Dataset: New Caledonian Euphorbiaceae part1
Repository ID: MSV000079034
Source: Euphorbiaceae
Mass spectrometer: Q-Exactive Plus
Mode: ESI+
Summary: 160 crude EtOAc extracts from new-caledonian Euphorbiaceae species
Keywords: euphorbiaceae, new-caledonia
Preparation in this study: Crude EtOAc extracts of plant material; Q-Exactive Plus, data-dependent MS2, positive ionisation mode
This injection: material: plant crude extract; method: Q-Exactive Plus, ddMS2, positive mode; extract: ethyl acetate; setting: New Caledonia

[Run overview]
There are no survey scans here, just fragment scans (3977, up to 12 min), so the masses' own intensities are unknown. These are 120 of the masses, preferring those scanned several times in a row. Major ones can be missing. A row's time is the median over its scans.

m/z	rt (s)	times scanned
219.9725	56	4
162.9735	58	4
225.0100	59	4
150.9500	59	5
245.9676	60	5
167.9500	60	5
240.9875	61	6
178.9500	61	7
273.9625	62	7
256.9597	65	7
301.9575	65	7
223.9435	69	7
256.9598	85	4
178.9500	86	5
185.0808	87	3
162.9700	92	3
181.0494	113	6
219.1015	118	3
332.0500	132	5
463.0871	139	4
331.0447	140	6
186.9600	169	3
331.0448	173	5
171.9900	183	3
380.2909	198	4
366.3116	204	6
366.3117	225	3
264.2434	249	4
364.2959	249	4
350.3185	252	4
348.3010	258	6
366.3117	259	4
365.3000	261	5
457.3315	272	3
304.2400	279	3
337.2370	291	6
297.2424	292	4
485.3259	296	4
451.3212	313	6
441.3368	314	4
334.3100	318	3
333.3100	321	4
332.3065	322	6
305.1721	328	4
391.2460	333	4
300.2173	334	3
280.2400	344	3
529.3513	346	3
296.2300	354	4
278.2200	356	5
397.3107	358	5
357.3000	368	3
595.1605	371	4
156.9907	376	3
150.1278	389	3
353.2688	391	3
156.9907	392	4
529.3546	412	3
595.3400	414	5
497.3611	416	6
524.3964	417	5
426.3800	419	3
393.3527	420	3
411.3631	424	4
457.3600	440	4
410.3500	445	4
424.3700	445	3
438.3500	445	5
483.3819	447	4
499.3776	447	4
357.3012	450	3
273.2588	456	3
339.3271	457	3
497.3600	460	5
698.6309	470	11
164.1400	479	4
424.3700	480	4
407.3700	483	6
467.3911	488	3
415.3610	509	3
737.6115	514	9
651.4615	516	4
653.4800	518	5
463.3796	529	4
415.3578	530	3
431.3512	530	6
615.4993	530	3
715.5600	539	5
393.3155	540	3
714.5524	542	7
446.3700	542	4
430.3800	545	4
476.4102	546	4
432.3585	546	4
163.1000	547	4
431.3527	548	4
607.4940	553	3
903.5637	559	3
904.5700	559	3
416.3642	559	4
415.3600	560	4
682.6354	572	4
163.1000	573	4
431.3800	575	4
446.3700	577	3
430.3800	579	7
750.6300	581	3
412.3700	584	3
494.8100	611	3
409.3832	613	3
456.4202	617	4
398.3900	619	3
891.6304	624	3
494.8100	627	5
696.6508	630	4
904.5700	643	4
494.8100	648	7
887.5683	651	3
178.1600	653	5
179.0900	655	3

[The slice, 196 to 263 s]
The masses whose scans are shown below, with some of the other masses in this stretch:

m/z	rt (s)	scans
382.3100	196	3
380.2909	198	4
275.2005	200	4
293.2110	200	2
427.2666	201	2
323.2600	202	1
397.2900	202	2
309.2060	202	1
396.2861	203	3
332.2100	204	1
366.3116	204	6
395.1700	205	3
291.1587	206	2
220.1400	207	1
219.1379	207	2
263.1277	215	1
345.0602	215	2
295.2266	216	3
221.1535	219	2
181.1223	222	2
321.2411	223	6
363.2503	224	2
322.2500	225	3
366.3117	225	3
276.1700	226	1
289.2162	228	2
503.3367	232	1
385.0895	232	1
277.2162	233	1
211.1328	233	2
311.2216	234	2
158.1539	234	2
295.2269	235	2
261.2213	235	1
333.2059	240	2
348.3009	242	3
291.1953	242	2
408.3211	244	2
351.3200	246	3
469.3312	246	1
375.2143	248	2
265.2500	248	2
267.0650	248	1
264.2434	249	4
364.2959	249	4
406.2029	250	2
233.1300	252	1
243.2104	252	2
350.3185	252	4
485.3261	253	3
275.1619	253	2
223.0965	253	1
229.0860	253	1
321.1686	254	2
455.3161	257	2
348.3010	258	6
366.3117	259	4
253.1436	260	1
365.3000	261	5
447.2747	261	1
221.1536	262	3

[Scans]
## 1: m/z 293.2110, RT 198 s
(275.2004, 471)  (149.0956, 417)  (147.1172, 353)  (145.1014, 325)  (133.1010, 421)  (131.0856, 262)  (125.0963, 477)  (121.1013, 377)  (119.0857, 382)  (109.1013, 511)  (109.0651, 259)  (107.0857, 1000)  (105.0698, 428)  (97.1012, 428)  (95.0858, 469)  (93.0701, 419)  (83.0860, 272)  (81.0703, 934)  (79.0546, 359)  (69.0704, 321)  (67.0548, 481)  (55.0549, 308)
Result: Lipid FA 18:3;O2 (C18H30O4, [M+H-H2O]+), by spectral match. The places of the oxygens and of any double bond are not determined.
Peak formulas, by exact mass: 55.0549 C4H7+ | 67.0548 C5H7+ | 69.0704 C5H9+ | 79.0546 C6H7+ | 81.0703 C6H9+ | 83.0860 C6H11+ | 93.0701 C7H9+ | 95.0858 C7H11+ | 97.1012 C7H13+ | 105.0698 C8H9+ | 107.0857 C8H11+ | 109.0651 C7H9O+ | 109.1013 C8H13+ | 119.0857 C9H11+ | 125.0963 C8H13O+ | 131.0856 C10H11+ | 145.1014 C11H13+ | 149.0956 C10H13O+ | 275.2004 C18H27O2+ (loss of H2O)

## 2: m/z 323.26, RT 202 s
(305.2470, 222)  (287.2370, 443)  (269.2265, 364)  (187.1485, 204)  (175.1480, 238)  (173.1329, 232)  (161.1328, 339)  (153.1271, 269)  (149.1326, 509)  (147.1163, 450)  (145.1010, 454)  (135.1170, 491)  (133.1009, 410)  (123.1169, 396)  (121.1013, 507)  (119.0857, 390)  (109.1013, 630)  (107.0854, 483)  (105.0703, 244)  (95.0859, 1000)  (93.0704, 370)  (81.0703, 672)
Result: Small ions: 161.1328 C12H17+, 149.1326 C11H17+, 119.0857 C9H11+, 109.1013 C8H13+, 107.0854 C8H11+, 105.0703 C8H9+, 95.0859 C7H11+, 93.0704 C7H9+, 81.0703 C6H9+.

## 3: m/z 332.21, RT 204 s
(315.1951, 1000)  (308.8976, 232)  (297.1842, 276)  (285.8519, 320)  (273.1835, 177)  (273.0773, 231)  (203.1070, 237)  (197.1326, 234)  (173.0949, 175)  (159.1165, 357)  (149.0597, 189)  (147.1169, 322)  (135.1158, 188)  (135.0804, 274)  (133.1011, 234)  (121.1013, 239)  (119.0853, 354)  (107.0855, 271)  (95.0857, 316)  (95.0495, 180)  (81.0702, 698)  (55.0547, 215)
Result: Small ions: 159.1165 C12H15+, 119.0853 C9H11+, 107.0855 C8H11+, 95.0857 C7H11+, 95.0495 C6H7O+, 81.0702 C6H9+, 55.0547 C4H7+.

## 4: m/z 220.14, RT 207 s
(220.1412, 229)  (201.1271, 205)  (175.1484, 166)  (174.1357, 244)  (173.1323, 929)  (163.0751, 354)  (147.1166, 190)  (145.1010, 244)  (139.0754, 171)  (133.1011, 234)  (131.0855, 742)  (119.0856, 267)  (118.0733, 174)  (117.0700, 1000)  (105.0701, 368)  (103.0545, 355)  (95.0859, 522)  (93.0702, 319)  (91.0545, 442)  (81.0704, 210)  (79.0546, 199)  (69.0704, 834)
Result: No confident match or formula.

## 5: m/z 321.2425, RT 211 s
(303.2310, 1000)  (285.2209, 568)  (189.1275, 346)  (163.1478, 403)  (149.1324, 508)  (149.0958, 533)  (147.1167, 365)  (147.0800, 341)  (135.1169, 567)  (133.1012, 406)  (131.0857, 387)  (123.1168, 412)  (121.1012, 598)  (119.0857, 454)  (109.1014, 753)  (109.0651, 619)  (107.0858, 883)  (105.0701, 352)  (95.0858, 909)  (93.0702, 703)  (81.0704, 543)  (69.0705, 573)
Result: Tentative: 6-Oxocativic acid (C20H32O3, [M+H]+), CC1=CC(=O)C2C(C)(C)CCCC2(C)C1CCC(C)CC(=O)O, or a close isomer. The spectrum does not separate it from CC1=C(CCC(C)CC(=O)O)C2(C)CCCC(C)(C)C2C(=O)C1.
Peak formulas, by exact mass: 81.0704 C6H9+ | 93.0702 C7H9+ | 95.0858 C7H11+ | 105.0701 C8H9+ | 107.0858 C8H11+ | 109.0651 C7H9O+ | 109.1014 C8H13+ | 119.0857 C9H11+ | 131.0857 C10H11+ | 149.0958 C10H13O+ | 149.1324 C11H17+ | 285.2209 C20H29O+ (loss of 2 H2O) | 303.2310 C20H31O2+ (loss of H2O)

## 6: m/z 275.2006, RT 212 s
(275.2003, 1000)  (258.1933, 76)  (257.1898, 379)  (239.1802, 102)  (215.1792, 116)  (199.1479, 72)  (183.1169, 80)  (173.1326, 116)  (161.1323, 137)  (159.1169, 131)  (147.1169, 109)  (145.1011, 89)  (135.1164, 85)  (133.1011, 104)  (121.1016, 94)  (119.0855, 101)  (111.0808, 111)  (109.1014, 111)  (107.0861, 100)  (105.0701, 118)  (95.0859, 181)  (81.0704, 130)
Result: Formula C18H26O2, ion [M+H]+. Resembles (5alpha)-Estrane-3,17-dione (C1CC(=O)CC2CCC3C(CCC4(C)C(=O)CCC34)C12) but not peak for peak; possibly an isomer. The spectrum does not separate it from Nandrolone (CC12CCC3C4CCC(=O)C=C4CCC3C1CCC2O).
Peak formulas, by exact mass: 81.0704 C6H9+ | 95.0859 C7H11+ | 105.0701 C8H9+ | 107.0861 C8H11+ | 109.1014 C8H13+ | 119.0855 C9H11+ | 145.1011 C11H13+ | 159.1169 C12H15+ | 161.1323 C12H17+ | 173.1326 C13H17+ | 199.1479 C15H19+ (loss of C3H8O2) | 215.1792 C16H23+ (loss of C2H4O2) | 239.1802 C18H23+ (loss of 2 H2O) | 257.1898 C18H25O+ (loss of H2O) | 275.2003 C18H27O2+ (precursor)

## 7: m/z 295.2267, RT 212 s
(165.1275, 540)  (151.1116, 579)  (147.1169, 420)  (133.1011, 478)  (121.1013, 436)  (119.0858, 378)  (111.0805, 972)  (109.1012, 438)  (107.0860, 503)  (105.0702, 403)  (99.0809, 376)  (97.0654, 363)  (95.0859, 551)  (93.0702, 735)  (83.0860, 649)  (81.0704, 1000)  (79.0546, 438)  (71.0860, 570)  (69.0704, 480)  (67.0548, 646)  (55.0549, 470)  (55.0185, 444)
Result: Lipid FA 18:3;O (C18H30O3, [M+H]+), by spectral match.
Peak formulas, by exact mass: 55.0549 C4H7+ | 67.0548 C5H7+ | 69.0704 C5H9+ | 71.0860 C5H11+ | 79.0546 C6H7+ | 81.0704 C6H9+ | 83.0860 C6H11+ | 93.0702 C7H9+ | 95.0859 C7H11+ | 97.0654 C6H9O+ | 99.0809 C6H11O+ | 105.0702 C8H9+ | 107.0860 C8H11+ | 109.1012 C8H13+ | 119.0858 C9H11+ | 151.1116 C10H15O+ | 165.1275 C11H17O+

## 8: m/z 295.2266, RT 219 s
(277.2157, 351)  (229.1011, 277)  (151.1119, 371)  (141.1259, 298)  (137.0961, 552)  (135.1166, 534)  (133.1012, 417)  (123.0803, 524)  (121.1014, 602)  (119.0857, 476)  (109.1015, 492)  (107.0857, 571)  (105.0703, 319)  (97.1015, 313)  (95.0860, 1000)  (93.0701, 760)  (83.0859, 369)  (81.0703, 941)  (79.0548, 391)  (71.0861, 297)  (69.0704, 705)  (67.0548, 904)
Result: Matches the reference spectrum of FA 18:3;O: C18H30O3, ion [M+H]+.
Peak formulas, by exact mass: 67.0548 C5H7+ | 69.0704 C5H9+ | 71.0861 C5H11+ | 79.0548 C6H7+ | 81.0703 C6H9+ | 83.0859 C6H11+ | 93.0701 C7H9+ | 95.0860 C7H11+ | 97.1015 C7H13+ | 105.0703 C8H9+ | 107.0857 C8H11+ | 109.1015 C8H13+ | 119.0857 C9H11+ | 123.0803 C8H11O+ | 137.0961 C9H13O+ | 151.1119 C10H15O+ | 277.2157 C18H29O2+ (loss of H2O)

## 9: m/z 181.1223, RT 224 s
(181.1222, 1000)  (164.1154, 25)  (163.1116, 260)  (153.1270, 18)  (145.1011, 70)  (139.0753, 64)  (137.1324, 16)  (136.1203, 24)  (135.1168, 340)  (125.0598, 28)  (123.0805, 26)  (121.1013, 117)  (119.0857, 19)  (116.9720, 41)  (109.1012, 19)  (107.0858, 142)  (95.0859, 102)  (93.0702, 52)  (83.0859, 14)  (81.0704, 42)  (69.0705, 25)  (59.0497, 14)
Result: Putatively Dihydroactinidiolide (C11H16O2, [M+H]+): CC1(C)CCCC2(C)OC(=O)C=C12.
Peak formulas, by exact mass: 59.0497 C3H7O+ | 69.0705 C5H9+ | 81.0704 C6H9+ | 83.0859 C6H11+ (loss of C5H6O2) | 93.0702 C7H9+ (loss of C4H8O2) | 95.0859 C7H11+ (loss of C4H6O2) | 107.0858 C8H11+ (loss of C3H6O2) | 109.1012 C8H13+ (loss of C3H4O2) | 119.0857 C9H11+ (loss of C2H6O2) | 123.0805 C8H11O+ (loss of C3H6O) | 125.0598 C7H9O2+ (loss of C4H8) | 137.1324 C10H17+ (loss of CO2) | 139.0753 C8H11O2+ (loss of C3H6) | 145.1011 C11H13+ (loss of 2 H2O) | 153.1270 C10H17O+ (loss of CO) | 163.1116 C11H15O+ (loss of H2O) | 181.1222 C11H17O2+ (precursor)

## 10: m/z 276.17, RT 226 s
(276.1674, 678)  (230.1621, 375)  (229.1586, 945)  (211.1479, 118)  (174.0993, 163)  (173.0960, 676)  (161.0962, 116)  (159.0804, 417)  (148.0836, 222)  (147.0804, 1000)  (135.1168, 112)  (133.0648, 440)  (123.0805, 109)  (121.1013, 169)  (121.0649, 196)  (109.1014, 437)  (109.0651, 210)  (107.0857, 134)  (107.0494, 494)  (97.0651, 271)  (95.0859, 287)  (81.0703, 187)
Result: Small ions: 123.0805 C8H11O+, 121.0649 C8H9O+, 109.1014 C8H13+, 109.0651 C7H9O+, 107.0857 C8H11+, 107.0494 C7H7O+, 97.0651 C6H9O+, 95.0859 C7H11+, 81.0703 C6H9+.

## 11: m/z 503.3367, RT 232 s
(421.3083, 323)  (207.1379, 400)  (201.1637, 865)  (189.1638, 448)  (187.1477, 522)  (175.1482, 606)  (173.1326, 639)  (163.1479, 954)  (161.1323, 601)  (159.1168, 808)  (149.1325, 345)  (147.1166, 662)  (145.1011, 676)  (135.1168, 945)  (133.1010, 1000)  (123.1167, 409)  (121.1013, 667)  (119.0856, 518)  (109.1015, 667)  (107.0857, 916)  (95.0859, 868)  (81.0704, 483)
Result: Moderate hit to ilexgeninA, C1CC2C(C)(CCC(O)C2(C)C(=O)O)C2CC=C3C4C(C(=O)O)(CCC(C)C4(C)O)CCC3(C)C12C; C30H46O6 as [M+H]+. The formula is firmer than the structure.
Peak formulas, by exact mass: 81.0704 C6H9+ | 95.0859 C7H11+ | 107.0857 C8H11+ | 109.1015 C8H13+ | 119.0856 C9H11+ | 145.1011 C11H13+ | 149.1325 C11H17+ | 159.1168 C12H15+ | 161.1323 C12H17+ | 163.1479 C12H19+ | 173.1326 C13H17+ | 175.1482 C13H19+ | 187.1477 C14H19+ | 189.1638 C14H21+ | 201.1637 C15H21+

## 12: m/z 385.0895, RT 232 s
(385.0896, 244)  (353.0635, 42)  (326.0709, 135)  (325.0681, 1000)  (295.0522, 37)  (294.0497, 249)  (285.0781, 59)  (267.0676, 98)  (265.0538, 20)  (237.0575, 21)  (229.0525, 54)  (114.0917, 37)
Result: C18H18O8, [M+Na]+: methyl asterrate or an isomer (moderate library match). COC(=O)c1cc(O)cc(OC)c1Oc1cc(C)cc(O)c1C(=O)OC.
Peak formulas, by exact mass: 294.0497 C15H11NaO5+• | 325.0681 C16H14NaO6+ (loss of C2H4O2) | 353.0635 C17H14NaO7+ (loss of CH4O) | 385.0896 C18H18NaO8+ (precursor)

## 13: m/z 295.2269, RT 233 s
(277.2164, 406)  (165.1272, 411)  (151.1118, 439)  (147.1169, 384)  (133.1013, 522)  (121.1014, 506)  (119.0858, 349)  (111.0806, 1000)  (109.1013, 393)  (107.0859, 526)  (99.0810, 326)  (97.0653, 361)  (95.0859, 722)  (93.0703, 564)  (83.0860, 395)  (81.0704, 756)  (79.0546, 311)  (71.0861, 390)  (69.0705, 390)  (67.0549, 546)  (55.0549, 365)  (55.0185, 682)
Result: Formula only (level 4): C18H30O3, [M+H]+.
Peak formulas, by exact mass: 55.0185 C3H3O+ | 55.0549 C4H7+ | 67.0549 C5H7+ | 69.0705 C5H9+ | 71.0861 C5H11+ | 79.0546 C6H7+ | 81.0704 C6H9+ | 83.0860 C6H11+ | 93.0703 C7H9+ | 95.0859 C7H11+ | 97.0653 C6H9O+ | 99.0810 C6H11O+ | 107.0859 C8H11+ | 109.1013 C8H13+ | 111.0806 C7H11O+ | 119.0858 C9H11+ | 151.1118 C10H15O+ | 165.1272 C11H17O+ | 277.2164 C18H29O2+ (loss of H2O)

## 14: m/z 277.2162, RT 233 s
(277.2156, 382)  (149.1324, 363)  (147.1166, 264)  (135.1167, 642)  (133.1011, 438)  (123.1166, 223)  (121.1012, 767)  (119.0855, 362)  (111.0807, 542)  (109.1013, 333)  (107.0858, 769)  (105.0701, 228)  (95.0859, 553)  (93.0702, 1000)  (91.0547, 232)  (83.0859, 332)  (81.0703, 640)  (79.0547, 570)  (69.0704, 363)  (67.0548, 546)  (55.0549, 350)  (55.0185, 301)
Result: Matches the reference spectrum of FA 18:4: C18H28O2, ion [M+H]+. The chain is known only by its carbons and double bonds.
Peak formulas, by exact mass: 55.0185 C3H3O+ | 55.0549 C4H7+ | 67.0548 C5H7+ | 69.0704 C5H9+ | 79.0547 C6H7+ | 81.0703 C6H9+ | 83.0859 C6H11+ | 91.0547 C7H7+ | 93.0702 C7H9+ | 95.0859 C7H11+ | 105.0701 C8H9+ | 107.0858 C8H11+ | 109.1013 C8H13+ | 111.0807 C7H11O+ | 119.0855 C9H11+ | 149.1324 C11H17+ | 277.2156 C18H29O2+ (precursor)

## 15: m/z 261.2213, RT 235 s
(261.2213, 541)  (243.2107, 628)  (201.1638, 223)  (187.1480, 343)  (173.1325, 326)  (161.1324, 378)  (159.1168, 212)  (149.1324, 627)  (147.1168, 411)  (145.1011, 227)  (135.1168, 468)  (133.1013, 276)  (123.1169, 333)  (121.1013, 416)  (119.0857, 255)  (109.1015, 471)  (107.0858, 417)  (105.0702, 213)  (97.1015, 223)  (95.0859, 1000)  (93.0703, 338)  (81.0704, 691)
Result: Lipid FA 18:3 (C18H30O2, [M+H-H2O]+), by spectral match.
Peak formulas, by exact mass: 81.0704 C6H9+ | 93.0703 C7H9+ | 95.0859 C7H11+ | 105.0702 C8H9+ | 107.0858 C8H11+ | 109.1015 C8H13+ | 119.0857 C9H11+ | 145.1011 C11H13+ | 149.1324 C11H17+ | 159.1168 C12H15+ | 161.1324 C12H17+ | 173.1325 C13H17+ (loss of C5H12O) | 187.1480 C14H19+ (loss of C4H10O) | 201.1638 C15H21+ (loss of C3H8O) | 243.2107 C18H27+ (loss of H2O) | 261.2213 C18H29O+ (precursor)

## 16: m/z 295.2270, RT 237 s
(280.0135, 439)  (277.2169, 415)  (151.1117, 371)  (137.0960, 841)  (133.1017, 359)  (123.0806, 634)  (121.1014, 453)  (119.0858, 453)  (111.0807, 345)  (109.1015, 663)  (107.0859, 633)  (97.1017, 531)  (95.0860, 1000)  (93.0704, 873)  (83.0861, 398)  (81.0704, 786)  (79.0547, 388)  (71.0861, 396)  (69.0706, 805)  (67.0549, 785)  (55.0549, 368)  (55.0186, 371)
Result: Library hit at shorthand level: FA 18:3;O | C18H30O3 | [M+H]+.
Peak formulas, by exact mass: 55.0549 C4H7+ | 67.0549 C5H7+ | 69.0706 C5H9+ | 71.0861 C5H11+ | 79.0547 C6H7+ | 81.0704 C6H9+ | 83.0861 C6H11+ | 93.0704 C7H9+ | 95.0860 C7H11+ | 97.1017 C7H13+ | 107.0859 C8H11+ | 109.1015 C8H13+ | 119.0858 C9H11+ | 123.0806 C8H11O+ | 137.0960 C9H13O+ | 151.1117 C10H15O+ | 277.2169 C18H29O2+ (loss of H2O)

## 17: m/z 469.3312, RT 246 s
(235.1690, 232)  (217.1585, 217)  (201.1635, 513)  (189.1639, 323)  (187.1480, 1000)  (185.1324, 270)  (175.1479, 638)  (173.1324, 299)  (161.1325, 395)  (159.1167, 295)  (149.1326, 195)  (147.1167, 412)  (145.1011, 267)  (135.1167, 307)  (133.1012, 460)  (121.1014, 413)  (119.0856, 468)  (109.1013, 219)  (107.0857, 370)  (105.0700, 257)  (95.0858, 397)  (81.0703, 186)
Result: C30H44O4, [M+H]+: CC1(C(=O)O)CCC2(C)CCC3(C)C(=C2C1)CC(=O)C1C2(C)CCC(=O)C(C)(C)C2CCC13C or an isomer (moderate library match).
Peak formulas, by exact mass: 81.0703 C6H9+ | 95.0858 C7H11+ | 105.0700 C8H9+ | 107.0857 C8H11+ | 109.1013 C8H13+ | 119.0856 C9H11+ | 145.1011 C11H13+ | 149.1326 C11H17+ | 159.1167 C12H15+ | 161.1325 C12H17+ | 173.1324 C13H17+ | 175.1479 C13H19+ | 187.1480 C14H19+ | 189.1639 C14H21+ | 217.1585 C15H21O+

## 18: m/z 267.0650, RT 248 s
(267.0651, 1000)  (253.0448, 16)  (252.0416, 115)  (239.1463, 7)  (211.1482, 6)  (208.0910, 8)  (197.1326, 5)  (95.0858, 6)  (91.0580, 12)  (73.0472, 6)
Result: Small ions: 95.0858 C7H11+.

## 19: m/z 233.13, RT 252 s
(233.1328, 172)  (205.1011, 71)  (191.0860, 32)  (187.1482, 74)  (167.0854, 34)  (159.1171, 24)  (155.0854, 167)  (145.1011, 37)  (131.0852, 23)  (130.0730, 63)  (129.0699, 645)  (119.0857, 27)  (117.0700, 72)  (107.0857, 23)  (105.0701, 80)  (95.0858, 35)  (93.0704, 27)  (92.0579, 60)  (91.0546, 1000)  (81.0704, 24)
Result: Small ions: 155.0854 C12H11+, 129.0699 C10H9+, 117.0700 C9H9+, 105.0701 C8H9+, 91.0546 C7H7+. Often a marker: 91.0546 (benzyl or tropylium); isomers are possible.

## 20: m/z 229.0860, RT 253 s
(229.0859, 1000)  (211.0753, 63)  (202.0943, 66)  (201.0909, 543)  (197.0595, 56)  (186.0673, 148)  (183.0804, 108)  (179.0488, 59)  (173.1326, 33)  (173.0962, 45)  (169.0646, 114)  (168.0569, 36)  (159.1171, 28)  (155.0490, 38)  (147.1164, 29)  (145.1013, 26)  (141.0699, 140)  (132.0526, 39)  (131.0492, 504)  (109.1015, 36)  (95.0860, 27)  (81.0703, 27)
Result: C14H12O3, seen as [M+H]+. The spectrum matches Desmethoxyyangonin, O(C)c1cc(C=Cc2ccccc2)oc(=O)c1 (MSI level 2).
Peak formulas, by exact mass: 131.0492 C9H7O+ (loss of C5H6O2) | 141.0699 C11H9+ (loss of C3H4O3) | 155.0490 C11H7O+ (loss of C3H6O2) | 169.0646 C12H9O+ (loss of C2H4O2) | 173.0962 C12H13O+ (loss of C2O2) | 179.0488 C13H7O+ | 183.0804 C13H11O+ (loss of CH2O2) | 186.0673 C12H10O2+• | 197.0595 C13H9O2+ (loss of CH4O) | 201.0909 C13H13O2+ (loss of CO) | 211.0753 C14H11O2+ (loss of H2O) | 229.0859 C14H13O3+ (precursor)

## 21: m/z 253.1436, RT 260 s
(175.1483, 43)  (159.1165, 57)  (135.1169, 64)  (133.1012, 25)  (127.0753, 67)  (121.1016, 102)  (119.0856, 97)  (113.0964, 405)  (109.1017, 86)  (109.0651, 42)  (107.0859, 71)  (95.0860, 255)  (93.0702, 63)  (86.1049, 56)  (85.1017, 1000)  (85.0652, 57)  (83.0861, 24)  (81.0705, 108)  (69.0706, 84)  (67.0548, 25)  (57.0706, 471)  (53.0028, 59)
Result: Small ions: 159.1165 C12H15+, 127.0753 C7H11O2+, 119.0856 C9H11+, 113.0964 C7H13O+, 109.1017 C8H13+, 107.0859 C8H11+, 95.0860 C7H11+, 93.0702 C7H9+, 85.1017 C6H13+, 85.0652 C5H9O+, 81.0705 C6H9+, 69.0706 C5H9+, 57.0706 C4H9+.

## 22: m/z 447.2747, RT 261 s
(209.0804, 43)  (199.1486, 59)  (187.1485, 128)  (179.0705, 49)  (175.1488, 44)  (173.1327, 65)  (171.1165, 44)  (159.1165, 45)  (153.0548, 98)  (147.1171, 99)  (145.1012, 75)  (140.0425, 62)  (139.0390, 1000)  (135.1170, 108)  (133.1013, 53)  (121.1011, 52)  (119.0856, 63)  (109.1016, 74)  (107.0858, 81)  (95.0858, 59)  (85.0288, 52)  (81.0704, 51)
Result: Small ions: 173.1327 C13H17+, 153.0548 C8H9O3+, 145.1012 C11H13+, 139.0390 C7H7O3+, 119.0856 C9H11+, 109.1016 C8H13+, 107.0858 C8H11+, 95.0858 C7H11+, 85.0288 C4H5O2+, 81.0704 C6H9+.

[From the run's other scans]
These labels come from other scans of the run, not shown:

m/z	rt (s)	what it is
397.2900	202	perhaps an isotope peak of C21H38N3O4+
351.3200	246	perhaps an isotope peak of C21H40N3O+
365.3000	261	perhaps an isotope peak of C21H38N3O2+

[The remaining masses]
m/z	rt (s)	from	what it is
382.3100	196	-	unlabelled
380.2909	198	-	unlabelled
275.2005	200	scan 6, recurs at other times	tentatively (5alpha)-Estrane-3,17-dione or an isomer, C18H26O2 [M+H]+ (perhaps background, or a peak's tail)
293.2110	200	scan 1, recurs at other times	putatively FA 18:3;O2, C18H30O4 [M+H-H2O]+ (perhaps background, or a peak's tail)
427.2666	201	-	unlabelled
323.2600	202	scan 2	unlabelled
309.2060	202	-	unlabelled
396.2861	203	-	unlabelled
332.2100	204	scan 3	unlabelled
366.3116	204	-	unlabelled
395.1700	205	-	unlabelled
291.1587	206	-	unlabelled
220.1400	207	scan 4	unlabelled
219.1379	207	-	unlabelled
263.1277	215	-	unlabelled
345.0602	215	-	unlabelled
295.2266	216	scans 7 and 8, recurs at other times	putatively FA 18:3;O, C18H30O3 [M+H]+ (perhaps background, or a peak's tail)
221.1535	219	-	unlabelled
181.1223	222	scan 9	putatively Dihydroactinidiolide, C11H16O2 [M+H]+
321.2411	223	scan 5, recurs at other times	tentatively 6-Oxocativic acid or an isomer, C20H32O3 [M+H]+ (perhaps background, or a peak's tail)
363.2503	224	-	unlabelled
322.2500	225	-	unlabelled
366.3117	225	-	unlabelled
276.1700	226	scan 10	unlabelled
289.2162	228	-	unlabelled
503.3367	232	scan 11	tentatively ilexgeninA or an isomer, C30H46O6 [M+H]+
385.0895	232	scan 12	tentatively methyl asterrate or an isomer, C18H18O8 [M+Na]+
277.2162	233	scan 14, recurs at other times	putatively FA 18:4, C18H28O2 [M+H]+ (perhaps background, or a peak's tail)
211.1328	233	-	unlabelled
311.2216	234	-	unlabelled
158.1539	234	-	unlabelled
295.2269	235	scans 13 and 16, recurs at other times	putatively FA 18:3;O, C18H30O3 [M+H]+ (perhaps background, or a peak's tail)
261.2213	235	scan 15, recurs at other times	putatively FA 18:3, C18H30O2 [M+H-H2O]+ (perhaps background, or a peak's tail)
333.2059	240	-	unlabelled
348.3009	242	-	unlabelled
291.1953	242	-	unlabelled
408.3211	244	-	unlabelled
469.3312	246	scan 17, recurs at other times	tentatively CC1(C(=O)O)CCC2(C)CCC3(C)C(=C2C1)CC(=O)C1C2(C)CCC(=O)C(C)(C)C2CCC13C or an isomer, C30H44O4 [M+H]+ (perhaps background, or a peak's tail)
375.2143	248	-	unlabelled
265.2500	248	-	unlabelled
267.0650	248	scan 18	unlabelled
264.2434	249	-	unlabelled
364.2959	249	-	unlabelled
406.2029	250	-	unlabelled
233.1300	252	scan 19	unlabelled
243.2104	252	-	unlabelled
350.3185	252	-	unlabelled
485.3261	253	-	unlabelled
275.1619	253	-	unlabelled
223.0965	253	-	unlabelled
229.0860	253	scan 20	putatively Desmethoxyyangonin, C14H12O3 [M+H]+
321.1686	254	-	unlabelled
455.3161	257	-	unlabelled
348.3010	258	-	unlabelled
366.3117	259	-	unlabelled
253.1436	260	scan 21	unlabelled
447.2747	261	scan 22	unlabelled
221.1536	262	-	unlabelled